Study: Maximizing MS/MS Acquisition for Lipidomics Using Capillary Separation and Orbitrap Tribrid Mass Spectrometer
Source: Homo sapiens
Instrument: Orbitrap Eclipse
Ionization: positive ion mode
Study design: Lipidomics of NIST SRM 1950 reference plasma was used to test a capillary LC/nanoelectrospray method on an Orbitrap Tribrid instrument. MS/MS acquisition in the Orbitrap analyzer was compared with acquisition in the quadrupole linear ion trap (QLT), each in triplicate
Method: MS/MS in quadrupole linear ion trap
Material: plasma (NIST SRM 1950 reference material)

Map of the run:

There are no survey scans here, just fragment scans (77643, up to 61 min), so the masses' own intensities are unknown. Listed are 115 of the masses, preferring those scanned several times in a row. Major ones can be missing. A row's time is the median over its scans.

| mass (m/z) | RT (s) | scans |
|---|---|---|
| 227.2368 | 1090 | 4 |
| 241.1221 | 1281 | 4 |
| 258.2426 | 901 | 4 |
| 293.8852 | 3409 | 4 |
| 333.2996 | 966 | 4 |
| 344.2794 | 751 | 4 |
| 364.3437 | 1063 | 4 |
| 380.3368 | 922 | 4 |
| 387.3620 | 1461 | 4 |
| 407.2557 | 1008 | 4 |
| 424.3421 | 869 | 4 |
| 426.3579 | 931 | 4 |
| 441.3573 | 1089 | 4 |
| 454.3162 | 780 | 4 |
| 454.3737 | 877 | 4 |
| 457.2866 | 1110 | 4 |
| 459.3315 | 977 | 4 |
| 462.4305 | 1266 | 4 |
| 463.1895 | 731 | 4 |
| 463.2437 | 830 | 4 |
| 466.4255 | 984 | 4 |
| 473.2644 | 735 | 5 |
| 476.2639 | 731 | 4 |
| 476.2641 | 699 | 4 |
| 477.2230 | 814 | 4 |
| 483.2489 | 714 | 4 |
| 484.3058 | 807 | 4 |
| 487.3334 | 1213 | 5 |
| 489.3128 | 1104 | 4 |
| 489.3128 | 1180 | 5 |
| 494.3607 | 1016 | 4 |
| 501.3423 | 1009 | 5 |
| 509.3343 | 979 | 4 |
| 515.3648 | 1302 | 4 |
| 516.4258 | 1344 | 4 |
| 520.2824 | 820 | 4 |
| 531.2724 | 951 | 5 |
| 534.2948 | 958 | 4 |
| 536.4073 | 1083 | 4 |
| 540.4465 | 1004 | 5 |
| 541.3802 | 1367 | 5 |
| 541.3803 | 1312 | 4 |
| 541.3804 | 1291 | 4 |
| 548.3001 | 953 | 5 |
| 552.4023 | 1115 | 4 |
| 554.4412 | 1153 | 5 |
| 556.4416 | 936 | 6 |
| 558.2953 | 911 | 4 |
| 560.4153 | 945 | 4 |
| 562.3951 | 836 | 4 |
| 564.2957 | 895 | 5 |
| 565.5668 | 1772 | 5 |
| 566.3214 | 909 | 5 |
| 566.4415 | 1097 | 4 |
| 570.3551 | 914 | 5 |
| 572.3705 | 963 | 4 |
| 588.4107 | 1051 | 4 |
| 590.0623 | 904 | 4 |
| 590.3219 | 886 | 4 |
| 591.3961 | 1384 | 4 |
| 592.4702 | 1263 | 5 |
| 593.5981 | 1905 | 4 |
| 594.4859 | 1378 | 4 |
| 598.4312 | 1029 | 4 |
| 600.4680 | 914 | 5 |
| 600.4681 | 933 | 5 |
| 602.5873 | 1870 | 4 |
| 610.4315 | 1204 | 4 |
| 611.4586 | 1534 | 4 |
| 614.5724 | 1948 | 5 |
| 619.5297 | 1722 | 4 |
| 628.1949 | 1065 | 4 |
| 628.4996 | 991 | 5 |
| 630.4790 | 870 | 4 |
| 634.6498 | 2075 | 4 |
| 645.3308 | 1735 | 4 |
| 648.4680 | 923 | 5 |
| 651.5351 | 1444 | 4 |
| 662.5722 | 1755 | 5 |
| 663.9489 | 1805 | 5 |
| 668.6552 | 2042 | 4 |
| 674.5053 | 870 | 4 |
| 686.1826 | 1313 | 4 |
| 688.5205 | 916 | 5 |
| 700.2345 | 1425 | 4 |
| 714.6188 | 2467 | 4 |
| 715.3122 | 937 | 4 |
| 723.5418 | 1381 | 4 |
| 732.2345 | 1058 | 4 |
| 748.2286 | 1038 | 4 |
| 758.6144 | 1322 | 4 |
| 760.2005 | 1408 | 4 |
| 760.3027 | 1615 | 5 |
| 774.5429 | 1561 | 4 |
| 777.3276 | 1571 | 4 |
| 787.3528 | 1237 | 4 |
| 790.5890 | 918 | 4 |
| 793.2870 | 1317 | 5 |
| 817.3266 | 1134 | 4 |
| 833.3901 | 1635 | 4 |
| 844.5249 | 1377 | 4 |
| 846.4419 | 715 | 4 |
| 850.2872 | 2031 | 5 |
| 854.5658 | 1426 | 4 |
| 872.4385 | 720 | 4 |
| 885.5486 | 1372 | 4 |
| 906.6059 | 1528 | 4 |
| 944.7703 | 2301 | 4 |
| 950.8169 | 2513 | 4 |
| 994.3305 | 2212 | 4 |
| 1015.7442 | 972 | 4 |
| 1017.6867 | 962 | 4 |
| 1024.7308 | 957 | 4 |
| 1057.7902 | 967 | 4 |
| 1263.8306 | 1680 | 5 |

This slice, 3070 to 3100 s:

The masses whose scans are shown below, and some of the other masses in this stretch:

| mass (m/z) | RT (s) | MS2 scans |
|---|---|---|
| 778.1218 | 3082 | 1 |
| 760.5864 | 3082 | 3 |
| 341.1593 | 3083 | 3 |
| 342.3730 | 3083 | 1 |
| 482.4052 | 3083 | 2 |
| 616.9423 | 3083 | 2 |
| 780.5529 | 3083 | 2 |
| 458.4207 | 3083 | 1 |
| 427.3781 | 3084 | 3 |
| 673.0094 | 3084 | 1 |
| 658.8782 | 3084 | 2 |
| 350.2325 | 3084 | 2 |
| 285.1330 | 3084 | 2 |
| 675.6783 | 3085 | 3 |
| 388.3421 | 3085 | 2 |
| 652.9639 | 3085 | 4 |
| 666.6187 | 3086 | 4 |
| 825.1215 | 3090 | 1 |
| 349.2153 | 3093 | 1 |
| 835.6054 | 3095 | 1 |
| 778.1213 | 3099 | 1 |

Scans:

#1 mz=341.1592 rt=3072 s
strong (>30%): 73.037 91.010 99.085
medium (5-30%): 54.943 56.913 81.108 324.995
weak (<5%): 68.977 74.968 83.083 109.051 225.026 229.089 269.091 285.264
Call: Tentative composition C17H25O7+. Another ion of the same compound would help confirm this. Some main peaks are unassigned, so the spectrum may be mixed.

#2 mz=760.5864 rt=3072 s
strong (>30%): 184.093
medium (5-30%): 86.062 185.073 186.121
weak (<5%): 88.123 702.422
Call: Composition C42H83NO8P+; not identified further. A better scan would help confirm this.

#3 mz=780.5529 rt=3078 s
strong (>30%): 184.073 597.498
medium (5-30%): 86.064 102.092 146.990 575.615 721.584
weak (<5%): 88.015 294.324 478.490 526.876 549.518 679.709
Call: [M+H]+ of PC 36:5, C44H78NO8P (rule-based lipid annotation).
Peaks:
102.092 C5H12NO+
184.073 C5H15NO4P+
597.498 C36H70O4P+

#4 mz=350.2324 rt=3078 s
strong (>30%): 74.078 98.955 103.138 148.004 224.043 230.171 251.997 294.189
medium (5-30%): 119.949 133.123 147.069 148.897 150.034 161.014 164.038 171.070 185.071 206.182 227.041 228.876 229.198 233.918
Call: Tentative composition C20H32NO4+. Some main peaks are unassigned, so the spectrum may be mixed.

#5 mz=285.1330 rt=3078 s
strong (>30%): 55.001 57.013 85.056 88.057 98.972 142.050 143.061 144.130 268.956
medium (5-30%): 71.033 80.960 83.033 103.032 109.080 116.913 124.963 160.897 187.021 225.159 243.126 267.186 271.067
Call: No formula scored well. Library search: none.

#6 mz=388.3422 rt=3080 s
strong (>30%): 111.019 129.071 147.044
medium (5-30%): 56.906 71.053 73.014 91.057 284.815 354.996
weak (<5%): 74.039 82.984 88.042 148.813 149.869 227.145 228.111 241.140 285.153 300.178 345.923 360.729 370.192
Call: Tentative composition C22H46NO4+.

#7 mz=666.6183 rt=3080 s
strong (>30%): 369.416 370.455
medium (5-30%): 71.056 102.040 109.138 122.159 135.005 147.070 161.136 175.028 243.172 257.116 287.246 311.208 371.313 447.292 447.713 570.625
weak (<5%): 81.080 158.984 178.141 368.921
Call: Composition C45H80NO2+; not identified further. A better scan would help confirm this. Some main peaks are unassigned, so the spectrum may be mixed.

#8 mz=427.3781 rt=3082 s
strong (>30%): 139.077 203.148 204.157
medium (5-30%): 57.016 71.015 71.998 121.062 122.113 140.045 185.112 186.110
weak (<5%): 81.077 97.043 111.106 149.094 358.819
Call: Composition C26H51O4+; not identified further. A better scan would help confirm this. Some main peaks are unassigned, so the spectrum may be mixed.

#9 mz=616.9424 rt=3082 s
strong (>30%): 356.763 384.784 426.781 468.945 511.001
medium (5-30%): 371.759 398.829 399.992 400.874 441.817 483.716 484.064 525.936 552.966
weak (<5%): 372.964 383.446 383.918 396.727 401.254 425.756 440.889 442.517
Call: Likely inorganic or metal-containing ion. Confidence 0.65.

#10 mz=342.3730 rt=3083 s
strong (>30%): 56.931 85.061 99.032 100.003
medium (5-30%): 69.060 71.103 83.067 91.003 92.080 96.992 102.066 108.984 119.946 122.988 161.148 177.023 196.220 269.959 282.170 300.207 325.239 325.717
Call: No formula scored well. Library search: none.

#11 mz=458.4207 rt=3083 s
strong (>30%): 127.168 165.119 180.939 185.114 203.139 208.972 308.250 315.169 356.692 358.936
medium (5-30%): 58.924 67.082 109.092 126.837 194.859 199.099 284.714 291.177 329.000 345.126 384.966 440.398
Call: Tentative composition C27H56NO4+. A better scan would help confirm this. Some main peaks are unassigned, so the spectrum may be mixed.

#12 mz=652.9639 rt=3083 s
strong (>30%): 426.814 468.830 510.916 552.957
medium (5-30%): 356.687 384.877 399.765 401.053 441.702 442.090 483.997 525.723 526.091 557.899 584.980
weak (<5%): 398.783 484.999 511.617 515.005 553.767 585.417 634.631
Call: Likely inorganic or metal-containing ion. Confidence 0.65.

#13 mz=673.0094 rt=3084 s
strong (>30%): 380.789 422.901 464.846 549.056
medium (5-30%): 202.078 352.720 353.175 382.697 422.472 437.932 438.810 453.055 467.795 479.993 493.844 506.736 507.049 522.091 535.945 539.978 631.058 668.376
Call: Likely inorganic or metal-containing ion. Confidence 0.65.

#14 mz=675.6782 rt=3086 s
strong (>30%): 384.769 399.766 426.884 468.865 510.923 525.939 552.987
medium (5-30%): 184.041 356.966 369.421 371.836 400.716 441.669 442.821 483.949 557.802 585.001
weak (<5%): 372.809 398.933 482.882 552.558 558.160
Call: Likely inorganic or metal-containing ion. Confidence 0.65.

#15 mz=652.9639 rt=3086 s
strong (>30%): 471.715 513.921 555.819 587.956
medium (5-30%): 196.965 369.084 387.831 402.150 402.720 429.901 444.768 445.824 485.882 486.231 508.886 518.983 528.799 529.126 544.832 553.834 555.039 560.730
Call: Likely inorganic or metal-containing ion. Confidence 0.65.

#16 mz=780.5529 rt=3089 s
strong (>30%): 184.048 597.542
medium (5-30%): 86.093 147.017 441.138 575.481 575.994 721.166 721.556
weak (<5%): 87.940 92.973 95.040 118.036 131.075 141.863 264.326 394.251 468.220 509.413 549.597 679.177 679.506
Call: Tentative composition C44H79NO8P+. Confidence 0.66.
Peaks:
597.542 C37H73O5+

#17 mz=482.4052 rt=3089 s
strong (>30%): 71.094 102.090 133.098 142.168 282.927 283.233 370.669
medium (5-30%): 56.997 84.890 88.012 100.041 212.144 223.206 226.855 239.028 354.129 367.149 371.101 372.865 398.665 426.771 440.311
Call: No formula scored well. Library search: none.

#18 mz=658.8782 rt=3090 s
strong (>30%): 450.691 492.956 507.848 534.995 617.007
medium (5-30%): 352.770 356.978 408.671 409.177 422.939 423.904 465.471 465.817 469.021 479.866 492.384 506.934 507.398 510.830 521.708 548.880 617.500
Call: Likely inorganic or metal-containing ion. Confidence 0.65.

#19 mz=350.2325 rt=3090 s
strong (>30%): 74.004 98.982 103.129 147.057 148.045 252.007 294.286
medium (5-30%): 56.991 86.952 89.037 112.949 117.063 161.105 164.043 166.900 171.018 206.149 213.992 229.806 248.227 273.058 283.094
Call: Tentative composition C20H32NO4+. Some main peaks are unassigned, so the spectrum may be mixed.

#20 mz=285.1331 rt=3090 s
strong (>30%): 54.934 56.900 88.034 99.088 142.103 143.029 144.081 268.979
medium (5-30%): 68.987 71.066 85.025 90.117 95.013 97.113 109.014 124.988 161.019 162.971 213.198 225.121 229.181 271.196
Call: No formula scored well. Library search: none.

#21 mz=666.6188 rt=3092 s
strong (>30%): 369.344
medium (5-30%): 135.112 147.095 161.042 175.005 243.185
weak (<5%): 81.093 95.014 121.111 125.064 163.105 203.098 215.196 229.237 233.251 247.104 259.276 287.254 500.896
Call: Tentative composition C45H80NO2+. Some main peaks are unassigned, so the spectrum may be mixed.

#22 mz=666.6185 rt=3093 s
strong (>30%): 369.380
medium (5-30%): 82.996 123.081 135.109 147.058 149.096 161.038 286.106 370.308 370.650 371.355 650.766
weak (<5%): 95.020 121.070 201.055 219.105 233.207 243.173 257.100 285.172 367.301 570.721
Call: Tentative composition C45H80NO2+. A better scan would help confirm this. Some main peaks are unassigned, so the spectrum may be mixed.

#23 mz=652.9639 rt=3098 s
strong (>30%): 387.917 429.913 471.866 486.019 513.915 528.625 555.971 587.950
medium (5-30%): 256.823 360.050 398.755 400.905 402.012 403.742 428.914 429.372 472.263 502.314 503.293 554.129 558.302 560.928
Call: Likely inorganic or metal-containing ion. Confidence 0.65.

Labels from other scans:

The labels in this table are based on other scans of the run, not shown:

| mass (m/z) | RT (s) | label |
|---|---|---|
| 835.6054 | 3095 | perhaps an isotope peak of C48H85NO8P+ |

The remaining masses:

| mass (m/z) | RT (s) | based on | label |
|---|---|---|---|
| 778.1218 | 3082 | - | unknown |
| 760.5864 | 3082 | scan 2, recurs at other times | probably C42H83NO8P+ (perhaps background, or a peak's tail) |
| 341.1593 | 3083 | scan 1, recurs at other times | tentatively C17H25O7+ (the spectrum may be mixed) (perhaps background, or a peak's tail) |
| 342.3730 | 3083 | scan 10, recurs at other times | unknown (perhaps background, or a peak's tail) |
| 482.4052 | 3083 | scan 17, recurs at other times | unknown (perhaps background, or a peak's tail) |
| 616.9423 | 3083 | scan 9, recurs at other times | probably an inorganic or metal-containing ion (perhaps background, or a peak's tail) |
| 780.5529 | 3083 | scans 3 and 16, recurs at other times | PC 36:5, C44H78NO8P [M+H]+ (perhaps background, or a peak's tail) |
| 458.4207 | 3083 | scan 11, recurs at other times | tentatively C27H56NO4+ (the spectrum may be mixed) (perhaps background, or a peak's tail) |
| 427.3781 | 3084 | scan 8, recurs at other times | probably C26H51O4+ (the spectrum may be mixed) (perhaps background, or a peak's tail) |
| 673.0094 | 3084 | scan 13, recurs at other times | probably an inorganic or metal-containing ion (perhaps background, or a peak's tail) |
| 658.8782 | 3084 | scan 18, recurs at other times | probably an inorganic or metal-containing ion (perhaps background, or a peak's tail) |
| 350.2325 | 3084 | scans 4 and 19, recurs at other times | tentatively C20H32NO4+ (the spectrum may be mixed) (perhaps background, or a peak's tail) |
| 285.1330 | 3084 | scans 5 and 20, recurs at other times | unknown (perhaps background, or a peak's tail) |
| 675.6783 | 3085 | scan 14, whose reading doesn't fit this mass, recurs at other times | unknown (perhaps background, or a peak's tail) |
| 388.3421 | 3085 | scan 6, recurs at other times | tentatively C22H46NO4+ (perhaps background, or a peak's tail) |
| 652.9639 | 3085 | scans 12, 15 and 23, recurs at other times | probably an inorganic or metal-containing ion (perhaps background, or a peak's tail) |
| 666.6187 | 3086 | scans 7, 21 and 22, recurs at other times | probably C45H80NO2+ (the spectrum may be mixed) (perhaps background, or a peak's tail) |
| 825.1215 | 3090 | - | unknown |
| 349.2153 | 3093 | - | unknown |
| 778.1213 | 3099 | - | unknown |